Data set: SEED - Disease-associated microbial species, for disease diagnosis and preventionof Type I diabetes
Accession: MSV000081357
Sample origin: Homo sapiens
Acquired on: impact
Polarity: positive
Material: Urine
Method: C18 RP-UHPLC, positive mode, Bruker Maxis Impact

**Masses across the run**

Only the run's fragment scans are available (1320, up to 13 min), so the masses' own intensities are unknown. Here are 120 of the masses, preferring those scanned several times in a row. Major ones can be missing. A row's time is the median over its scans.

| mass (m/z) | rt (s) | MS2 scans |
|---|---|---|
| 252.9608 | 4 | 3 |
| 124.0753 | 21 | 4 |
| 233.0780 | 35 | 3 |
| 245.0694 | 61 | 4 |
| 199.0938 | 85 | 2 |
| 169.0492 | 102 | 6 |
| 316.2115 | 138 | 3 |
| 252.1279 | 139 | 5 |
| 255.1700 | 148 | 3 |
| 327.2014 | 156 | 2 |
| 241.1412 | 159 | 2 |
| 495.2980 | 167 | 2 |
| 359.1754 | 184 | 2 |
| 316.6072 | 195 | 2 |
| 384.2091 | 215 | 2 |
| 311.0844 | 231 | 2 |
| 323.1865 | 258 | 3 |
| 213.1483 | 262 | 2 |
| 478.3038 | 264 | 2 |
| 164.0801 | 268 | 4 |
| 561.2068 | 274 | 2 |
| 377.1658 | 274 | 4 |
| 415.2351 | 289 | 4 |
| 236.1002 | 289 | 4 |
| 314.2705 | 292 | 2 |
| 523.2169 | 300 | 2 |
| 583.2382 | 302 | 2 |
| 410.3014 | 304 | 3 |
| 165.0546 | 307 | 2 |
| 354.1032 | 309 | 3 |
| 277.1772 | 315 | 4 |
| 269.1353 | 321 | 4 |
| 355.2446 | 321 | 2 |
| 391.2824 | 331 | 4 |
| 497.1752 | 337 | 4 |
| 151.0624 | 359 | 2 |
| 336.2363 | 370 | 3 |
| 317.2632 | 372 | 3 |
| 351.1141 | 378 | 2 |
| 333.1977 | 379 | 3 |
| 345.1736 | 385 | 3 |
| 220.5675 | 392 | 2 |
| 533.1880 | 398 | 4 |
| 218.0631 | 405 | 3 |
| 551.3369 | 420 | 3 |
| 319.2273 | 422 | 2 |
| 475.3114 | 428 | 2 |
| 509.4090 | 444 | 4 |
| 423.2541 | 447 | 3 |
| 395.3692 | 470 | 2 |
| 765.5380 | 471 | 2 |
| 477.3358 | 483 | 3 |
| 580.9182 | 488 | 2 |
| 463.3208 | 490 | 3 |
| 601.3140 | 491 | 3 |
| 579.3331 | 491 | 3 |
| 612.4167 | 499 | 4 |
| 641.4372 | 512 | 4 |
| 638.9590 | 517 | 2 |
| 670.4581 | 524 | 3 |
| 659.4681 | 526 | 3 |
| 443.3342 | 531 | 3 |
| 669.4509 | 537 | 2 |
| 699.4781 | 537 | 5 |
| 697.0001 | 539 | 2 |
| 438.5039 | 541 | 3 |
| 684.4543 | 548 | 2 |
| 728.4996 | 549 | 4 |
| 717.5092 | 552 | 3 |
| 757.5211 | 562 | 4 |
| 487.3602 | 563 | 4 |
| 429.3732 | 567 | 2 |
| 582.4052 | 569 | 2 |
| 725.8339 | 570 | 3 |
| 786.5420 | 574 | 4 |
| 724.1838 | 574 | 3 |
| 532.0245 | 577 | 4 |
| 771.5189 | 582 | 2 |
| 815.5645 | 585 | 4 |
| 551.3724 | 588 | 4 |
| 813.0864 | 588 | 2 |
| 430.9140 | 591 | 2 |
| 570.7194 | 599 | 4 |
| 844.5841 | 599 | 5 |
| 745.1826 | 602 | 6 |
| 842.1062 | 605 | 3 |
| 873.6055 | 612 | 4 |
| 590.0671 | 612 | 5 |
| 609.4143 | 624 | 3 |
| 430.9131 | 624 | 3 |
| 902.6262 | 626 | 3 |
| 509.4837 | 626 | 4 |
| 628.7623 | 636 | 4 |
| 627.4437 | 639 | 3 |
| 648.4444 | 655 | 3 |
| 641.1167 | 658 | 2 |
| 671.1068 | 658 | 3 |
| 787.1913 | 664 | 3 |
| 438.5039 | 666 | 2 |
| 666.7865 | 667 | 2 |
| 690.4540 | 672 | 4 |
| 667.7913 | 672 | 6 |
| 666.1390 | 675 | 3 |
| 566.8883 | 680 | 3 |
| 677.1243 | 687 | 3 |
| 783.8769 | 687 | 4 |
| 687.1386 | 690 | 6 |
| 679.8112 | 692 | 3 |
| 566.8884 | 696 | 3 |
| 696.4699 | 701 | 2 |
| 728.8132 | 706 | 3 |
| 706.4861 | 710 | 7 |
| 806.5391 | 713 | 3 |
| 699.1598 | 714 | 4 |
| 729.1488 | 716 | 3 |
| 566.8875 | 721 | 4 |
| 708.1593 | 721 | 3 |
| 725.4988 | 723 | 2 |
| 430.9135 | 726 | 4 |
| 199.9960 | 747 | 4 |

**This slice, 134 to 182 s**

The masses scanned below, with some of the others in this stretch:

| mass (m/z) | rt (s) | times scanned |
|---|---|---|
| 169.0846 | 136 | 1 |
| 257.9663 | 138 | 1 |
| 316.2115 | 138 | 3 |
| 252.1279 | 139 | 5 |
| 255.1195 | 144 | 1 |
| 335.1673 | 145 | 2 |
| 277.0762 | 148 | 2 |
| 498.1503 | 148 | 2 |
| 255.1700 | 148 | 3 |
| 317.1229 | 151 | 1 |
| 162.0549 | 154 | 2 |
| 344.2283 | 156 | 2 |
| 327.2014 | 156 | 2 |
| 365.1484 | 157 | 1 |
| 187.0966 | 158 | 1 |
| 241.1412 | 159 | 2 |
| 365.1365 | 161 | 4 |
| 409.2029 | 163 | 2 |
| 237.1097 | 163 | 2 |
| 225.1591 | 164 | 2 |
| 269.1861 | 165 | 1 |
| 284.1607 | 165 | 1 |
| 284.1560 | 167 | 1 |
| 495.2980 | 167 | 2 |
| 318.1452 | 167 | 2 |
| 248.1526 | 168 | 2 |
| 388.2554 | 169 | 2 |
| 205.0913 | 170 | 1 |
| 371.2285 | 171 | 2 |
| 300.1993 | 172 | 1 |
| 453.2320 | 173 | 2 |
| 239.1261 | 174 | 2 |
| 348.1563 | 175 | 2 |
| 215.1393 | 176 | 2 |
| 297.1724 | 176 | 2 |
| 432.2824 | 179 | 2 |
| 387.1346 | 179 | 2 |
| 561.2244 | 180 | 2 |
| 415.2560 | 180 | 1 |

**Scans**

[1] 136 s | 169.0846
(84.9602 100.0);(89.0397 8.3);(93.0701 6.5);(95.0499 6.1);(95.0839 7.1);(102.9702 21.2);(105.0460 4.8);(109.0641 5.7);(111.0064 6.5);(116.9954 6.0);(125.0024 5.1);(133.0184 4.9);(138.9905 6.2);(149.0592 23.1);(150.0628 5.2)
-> Tentative composition C9H13O3+. Some main peaks are unassigned, so the spectrum may be mixed.

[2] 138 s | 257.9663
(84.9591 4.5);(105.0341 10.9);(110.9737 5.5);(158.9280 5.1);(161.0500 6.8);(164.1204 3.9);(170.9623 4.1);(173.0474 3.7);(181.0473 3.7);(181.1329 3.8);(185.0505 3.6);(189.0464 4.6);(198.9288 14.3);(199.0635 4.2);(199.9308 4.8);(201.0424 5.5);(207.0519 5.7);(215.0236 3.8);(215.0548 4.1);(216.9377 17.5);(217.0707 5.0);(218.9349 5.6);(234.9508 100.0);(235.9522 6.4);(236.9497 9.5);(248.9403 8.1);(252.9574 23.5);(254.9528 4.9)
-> Likely inorganic or metal-containing ion. (p = 0.80)

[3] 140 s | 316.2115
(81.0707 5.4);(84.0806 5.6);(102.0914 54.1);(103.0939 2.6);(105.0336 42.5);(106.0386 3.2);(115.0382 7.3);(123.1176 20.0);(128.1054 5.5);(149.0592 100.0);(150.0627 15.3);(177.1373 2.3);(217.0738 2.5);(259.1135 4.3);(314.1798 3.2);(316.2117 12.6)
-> Tentatively the lipid CAR 9:1;O (C16H29NO5, [M+H]+). This scan alone may not settle the call. (p = 0.58)

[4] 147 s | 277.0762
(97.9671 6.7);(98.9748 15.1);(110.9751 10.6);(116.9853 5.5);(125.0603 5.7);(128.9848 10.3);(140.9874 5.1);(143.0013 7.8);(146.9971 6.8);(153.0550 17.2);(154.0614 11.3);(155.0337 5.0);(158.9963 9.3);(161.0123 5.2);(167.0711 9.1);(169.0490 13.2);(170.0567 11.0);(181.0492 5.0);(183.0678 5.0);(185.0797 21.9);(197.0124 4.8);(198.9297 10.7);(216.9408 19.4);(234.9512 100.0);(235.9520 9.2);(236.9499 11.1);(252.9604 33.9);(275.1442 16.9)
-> The ion is C12H13N4O2S+. This scan alone may not settle the call. Some main peaks are unassigned, so the spectrum may be mixed.

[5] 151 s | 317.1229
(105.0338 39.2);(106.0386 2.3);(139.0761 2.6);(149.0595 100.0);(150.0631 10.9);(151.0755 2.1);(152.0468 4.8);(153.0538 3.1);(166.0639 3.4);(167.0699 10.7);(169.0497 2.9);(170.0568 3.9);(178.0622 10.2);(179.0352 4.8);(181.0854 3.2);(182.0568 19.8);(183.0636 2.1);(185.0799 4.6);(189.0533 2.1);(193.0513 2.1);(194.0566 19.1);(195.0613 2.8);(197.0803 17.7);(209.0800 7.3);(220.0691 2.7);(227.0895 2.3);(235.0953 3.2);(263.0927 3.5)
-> Tentative composition C14H21O8+. This spectrum alone may not be enough to confirm it. (p = 0.63)

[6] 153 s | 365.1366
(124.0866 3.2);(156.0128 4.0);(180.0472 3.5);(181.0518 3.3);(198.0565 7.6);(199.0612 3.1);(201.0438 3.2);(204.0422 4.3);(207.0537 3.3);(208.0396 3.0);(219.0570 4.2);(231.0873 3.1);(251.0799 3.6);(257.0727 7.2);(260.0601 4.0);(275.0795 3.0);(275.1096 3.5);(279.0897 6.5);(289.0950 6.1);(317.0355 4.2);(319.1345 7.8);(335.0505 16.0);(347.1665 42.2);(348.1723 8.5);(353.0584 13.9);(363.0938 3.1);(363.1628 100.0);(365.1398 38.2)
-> Tentative composition C20H22NaO5+. Another ion of the same compound would help confirm this. Some main peaks are unassigned, so the spectrum may be mixed.

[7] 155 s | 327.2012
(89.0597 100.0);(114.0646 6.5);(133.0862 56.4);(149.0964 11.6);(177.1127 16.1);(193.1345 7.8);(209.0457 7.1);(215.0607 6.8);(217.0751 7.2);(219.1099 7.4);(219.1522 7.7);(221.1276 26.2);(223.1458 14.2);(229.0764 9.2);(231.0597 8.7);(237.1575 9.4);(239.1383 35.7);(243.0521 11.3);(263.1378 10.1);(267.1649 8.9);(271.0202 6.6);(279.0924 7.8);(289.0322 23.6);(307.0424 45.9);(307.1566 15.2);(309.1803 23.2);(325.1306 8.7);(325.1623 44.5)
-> Tentatively heptaethylene glycol, OCCOCCOCCOCCOCCOCCOCCO (C14H30O8, [M+H]+). Some main peaks are unassigned, so the spectrum may be mixed.

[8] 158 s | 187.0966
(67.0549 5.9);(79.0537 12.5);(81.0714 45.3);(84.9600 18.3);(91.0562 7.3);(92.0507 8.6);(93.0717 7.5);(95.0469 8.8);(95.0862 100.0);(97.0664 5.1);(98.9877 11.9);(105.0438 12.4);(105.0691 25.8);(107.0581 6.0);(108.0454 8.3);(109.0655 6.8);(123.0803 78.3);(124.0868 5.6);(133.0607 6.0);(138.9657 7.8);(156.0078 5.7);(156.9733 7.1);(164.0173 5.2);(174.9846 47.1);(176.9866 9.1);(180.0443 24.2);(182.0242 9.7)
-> Precursor loses CH2O2 + H2O to 123.0803. Ion C9H15O4+, likely [M+H]+ of C9H14O4; structure open. This scan alone may not settle the call. (p = 0.89)

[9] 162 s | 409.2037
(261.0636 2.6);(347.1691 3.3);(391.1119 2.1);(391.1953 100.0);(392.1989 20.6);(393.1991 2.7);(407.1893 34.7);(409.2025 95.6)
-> Precursor loses H2O to 391.1953. Candidate ion formulas, none certain: C23H26FN4O2+ 0.81. If right, neutral C23H25FN4O2, [M+H]+. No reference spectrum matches.

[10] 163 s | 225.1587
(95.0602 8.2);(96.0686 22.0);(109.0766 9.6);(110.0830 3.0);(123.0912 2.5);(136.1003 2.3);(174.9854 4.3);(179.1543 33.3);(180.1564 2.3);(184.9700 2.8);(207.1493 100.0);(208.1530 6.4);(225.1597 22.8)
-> Precursor loses H2O to 207.1493, CH2O2 to 179.1543. Tentatively 8-(1-methylimidazol-2-yl)octanoic acid, Cn1ccnc1CCCCCCCC(=O)O (C12H20N2O2, [M+H]+). (p = 0.50). Likely class: Fatty Acyls.
Candidates for C12H20N2O2 [M+H]+, with the chance of each:
- 8-(1-methylimidazol-2-yl)octanoic acid, Cn1ccnc1CCCCCCCC(=O)O 0.50
- something else 0.50

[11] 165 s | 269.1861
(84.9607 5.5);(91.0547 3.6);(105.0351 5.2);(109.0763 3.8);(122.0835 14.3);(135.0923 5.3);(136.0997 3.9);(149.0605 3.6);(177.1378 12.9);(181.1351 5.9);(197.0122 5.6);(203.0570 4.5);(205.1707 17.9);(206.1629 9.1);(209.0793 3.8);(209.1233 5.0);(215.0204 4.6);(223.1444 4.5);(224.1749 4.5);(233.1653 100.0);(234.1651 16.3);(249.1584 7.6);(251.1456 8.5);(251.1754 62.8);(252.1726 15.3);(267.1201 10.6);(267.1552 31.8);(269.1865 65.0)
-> Precursor loses H2O to 251.1754, 2 H2O to 233.1653, CH2O2 + H2O to 205.1707. Tentative composition C14H25N2O3+. (p = 0.60)

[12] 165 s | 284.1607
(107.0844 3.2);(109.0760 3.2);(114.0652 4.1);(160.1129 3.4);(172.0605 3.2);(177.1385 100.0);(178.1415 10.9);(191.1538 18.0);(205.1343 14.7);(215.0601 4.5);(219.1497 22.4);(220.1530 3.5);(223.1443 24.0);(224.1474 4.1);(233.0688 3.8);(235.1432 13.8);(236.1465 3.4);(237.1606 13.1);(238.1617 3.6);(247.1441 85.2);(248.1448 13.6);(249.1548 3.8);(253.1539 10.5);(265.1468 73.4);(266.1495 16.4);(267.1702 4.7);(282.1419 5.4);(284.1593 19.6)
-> Candidate ion formulas, none certain: C11H27NO5P+ 0.64. If right, neutral C11H26NO5P, [M+H]+. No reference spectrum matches.

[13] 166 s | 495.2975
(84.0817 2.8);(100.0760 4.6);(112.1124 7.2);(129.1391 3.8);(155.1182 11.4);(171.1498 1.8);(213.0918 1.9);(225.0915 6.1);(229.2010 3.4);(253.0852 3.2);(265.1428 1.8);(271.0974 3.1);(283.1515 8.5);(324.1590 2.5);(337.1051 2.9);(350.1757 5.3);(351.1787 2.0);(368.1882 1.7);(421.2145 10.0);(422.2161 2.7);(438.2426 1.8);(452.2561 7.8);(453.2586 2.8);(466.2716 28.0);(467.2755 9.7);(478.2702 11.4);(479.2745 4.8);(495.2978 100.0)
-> Precursor loses NH3 to 478.2702. Ion C28H39N4O4+, likely [M+H]+ of C28H38N4O4; structure open. (p = 0.76). Likely class: Macrolactams.
Candidates for C28H38N4O4 [M+H]+, with the chance of each:
- O=C1CC2NCCCNCCCCN(CCCN1)C(=O)CCc1ccc(O)c(c1)Oc1ccc2cc1 (in silico) 0.17
- something else 0.83

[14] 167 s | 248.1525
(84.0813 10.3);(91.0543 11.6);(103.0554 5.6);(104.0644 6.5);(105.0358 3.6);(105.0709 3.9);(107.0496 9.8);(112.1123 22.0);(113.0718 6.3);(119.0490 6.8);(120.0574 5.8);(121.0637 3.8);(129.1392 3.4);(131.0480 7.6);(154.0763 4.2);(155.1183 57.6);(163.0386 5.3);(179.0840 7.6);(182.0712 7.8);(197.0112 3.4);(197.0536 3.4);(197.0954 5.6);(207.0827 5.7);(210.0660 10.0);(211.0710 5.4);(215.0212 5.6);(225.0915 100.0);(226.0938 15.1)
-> Low-mass fragments fit 113.0718 C5H9N2O+, 112.1123 C7H14N+, 84.0813 C5H10N+. No confident formula. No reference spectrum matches.

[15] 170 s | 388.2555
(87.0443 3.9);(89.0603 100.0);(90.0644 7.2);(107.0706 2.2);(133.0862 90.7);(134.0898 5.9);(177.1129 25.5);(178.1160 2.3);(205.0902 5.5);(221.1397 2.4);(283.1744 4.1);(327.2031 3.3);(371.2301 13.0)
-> Precursor loses NH3 to 371.2301. Likely Octaethylene glycol, OCCOCCOCCOCCOCCOCCOCCOCCO (C16H34O9, [M+NH4]+). (p = 0.88). Likely class: Organooxygen compounds.
Candidates for C16H34O9 [M+NH4]+, with the chance of each:
- Octaethylene glycol, OCCOCCOCCOCCOCCOCCOCCOCCO 0.88
- something else 0.12

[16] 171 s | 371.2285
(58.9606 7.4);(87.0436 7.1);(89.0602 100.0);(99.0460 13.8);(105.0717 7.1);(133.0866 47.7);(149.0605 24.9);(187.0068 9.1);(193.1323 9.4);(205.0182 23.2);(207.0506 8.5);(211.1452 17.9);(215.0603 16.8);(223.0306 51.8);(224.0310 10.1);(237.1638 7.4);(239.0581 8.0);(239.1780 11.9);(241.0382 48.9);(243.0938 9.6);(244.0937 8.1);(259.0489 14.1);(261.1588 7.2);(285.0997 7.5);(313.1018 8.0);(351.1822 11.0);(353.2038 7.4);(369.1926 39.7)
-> Appears at about the same time as scan 15, and together they fit one molecule, C16H34O9, as [M+NH4]+ there and [M+H]+ here. So this ion is probably C16H35O9+.

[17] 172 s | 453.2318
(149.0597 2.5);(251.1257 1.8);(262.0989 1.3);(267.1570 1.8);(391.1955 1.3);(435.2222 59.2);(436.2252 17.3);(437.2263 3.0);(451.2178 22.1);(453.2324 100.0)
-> Precursor loses H2O to 435.2222. Candidate ion formulas, none certain: C25H30FN4O3+ 0.12. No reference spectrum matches.

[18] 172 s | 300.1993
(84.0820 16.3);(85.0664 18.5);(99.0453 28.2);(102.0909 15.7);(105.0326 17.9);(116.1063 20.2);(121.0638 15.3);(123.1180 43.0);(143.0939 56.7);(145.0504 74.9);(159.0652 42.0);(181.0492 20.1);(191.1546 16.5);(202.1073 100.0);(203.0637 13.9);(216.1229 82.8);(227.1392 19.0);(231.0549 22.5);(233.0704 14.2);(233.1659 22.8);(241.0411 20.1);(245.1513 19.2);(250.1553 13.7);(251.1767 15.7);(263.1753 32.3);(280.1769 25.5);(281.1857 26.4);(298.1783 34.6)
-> Tentative composition C12H30NO7+. This spectrum alone may not be enough to confirm it. (p = 0.60)

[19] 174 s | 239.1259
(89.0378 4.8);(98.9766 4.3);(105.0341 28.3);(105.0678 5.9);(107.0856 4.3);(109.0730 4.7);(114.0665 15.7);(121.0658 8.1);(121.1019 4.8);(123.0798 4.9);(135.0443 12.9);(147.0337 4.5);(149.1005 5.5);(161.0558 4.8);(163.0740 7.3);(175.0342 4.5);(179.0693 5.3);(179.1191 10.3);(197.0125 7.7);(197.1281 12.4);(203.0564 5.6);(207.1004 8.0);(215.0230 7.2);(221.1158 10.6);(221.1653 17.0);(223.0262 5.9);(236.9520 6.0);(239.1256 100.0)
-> Precursor loses H2O to 221.1158, CH4O to 207.1004. Tentative composition C13H19O4+. This scan alone may not settle the call.

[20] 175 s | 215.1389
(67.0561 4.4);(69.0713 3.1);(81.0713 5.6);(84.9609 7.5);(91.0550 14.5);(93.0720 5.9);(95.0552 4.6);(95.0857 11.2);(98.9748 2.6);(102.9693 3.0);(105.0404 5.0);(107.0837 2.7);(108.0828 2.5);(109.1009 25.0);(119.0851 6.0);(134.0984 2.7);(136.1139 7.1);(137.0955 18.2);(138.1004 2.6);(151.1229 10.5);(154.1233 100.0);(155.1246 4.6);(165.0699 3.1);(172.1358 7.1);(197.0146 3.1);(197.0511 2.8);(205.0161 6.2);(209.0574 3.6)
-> Precursor loses CH2O2 + H2O to 151.1229. Tentative composition C10H19N2O3+. (p = 0.63).
Candidates for C10H18N2O3 [M+H]+, with the chance of each:
- 2-[1-[(carbamoylamino)methyl]cyclohexyl]acetic acid, NC(=O)NCC1(CC(=O)O)CCCCC1 0.23
- something else 0.77

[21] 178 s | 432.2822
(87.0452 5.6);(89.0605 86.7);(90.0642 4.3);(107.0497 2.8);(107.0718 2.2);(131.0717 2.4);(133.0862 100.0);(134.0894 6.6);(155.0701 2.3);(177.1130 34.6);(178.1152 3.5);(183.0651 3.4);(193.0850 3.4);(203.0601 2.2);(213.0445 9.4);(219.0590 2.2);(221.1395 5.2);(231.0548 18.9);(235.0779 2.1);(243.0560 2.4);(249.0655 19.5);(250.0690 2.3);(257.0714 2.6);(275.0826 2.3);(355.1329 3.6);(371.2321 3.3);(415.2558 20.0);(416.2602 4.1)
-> Precursor loses NH3 to 415.2558. Likely Nonaethylene glycol, OCCOCCOCCOCCOCCOCCOCCOCCOCCO (C18H38O10, [M+NH4]+). (p = 0.84). Likely class: Organooxygen compounds.
Candidates for C18H38O10 [M+NH4]+, with the chance of each:
- Nonaethylene glycol, OCCOCCOCCOCCOCCOCCOCCOCCOCCO 0.84
- something else 0.16

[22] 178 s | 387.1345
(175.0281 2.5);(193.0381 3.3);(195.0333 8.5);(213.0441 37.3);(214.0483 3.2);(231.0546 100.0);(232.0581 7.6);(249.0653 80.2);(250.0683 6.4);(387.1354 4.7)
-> Candidate ion formulas, none certain: C23H19N2O4+ 0.17; C20H20FN2O5+ 0.11; C15H23N4O6S+ 0.09. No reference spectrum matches.

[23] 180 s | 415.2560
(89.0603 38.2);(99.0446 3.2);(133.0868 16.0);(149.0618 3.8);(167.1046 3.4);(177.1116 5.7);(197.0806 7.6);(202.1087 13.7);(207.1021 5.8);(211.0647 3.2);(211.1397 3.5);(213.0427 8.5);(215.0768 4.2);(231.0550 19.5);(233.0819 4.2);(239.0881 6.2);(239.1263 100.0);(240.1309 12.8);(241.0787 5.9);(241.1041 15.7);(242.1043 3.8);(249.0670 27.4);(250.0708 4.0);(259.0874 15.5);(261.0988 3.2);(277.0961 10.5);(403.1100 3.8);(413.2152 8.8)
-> Elutes with scan 21, and together they fit one molecule, C18H38O10, as [M+NH4]+ there and [M+H]+ here. The ion is then C18H39O10+.

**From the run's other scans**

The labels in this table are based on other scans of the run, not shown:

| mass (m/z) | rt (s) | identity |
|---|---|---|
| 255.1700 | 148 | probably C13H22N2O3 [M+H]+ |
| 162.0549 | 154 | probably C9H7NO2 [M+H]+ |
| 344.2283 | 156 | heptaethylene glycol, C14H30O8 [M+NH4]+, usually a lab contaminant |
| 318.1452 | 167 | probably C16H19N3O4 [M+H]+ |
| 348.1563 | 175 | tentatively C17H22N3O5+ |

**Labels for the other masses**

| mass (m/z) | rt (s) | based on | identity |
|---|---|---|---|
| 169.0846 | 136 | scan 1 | tentatively C9H13O3+ (the spectrum may be mixed) |
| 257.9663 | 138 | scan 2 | probably an inorganic or metal-containing ion |
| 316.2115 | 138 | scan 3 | tentatively CAR 9:1;O, C16H29NO5 [M+H]+ |
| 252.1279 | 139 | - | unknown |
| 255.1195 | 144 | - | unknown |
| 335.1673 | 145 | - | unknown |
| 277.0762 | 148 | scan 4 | probably C12H13N4O2S+ (the spectrum may be mixed) |
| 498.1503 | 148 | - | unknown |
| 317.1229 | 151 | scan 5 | tentatively C14H21O8+ |
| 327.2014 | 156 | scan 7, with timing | probably [M+H]+ of the molecule that gives 344.2283 (heptaethylene glycol), usually a lab contaminant |
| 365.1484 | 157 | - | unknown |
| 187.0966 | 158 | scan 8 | probably C9H14O4 [M+H]+ |
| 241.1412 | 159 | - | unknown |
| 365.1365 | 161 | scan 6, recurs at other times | tentatively C20H22NaO5+ (the spectrum may be mixed) (perhaps background, or a peak's tail) |
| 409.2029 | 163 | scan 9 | unknown |
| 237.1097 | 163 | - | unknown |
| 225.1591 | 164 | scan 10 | tentatively 8-(1-methylimidazol-2-yl)octanoic acid, C12H20N2O2 [M+H]+ |
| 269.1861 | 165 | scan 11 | tentatively C14H25N2O3+ |
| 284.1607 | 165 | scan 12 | unknown |
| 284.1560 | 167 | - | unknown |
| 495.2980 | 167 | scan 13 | probably C28H38N4O4 [M+H]+ |
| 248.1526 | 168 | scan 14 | unknown |
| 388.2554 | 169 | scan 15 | likely Octaethylene glycol, C16H34O9 [M+NH4]+, usually a lab contaminant |
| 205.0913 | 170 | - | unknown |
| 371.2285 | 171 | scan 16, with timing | probably [M+H]+ of the molecule that gives 388.2554 (likely Octaethylene glycol), usually a lab contaminant |
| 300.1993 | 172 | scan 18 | tentatively C12H30NO7+ |
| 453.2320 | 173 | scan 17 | unknown |
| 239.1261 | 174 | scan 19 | tentatively C13H19O4+ |
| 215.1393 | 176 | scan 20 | tentatively C10H19N2O3+ |
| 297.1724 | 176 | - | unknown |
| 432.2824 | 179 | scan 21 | likely Nonaethylene glycol, C18H38O10 [M+NH4]+, usually a lab contaminant |
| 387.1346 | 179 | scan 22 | unknown |
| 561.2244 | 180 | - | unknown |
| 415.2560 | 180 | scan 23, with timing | probably [M+H]+ of the molecule that gives 432.2824 (likely Nonaethylene glycol), usually a lab contaminant |

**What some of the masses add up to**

- At 156 s, 2 masses probably come from one molecule, heptaethylene glycol (C14H30O8), usually a lab contaminant: 344.2283 [M+NH4]+ and 327.2014 [M+H]+.
- At 169 s, 2 masses probably come from one molecule, likely Octaethylene glycol (C16H34O9), usually a lab contaminant: 388.2554 [M+NH4]+ and 371.2285 [M+H]+.
- At 179 s, 2 masses probably come from one molecule, likely Nonaethylene glycol (C18H38O10), usually a lab contaminant: 432.2824 [M+NH4]+ and 415.2560 [M+H]+.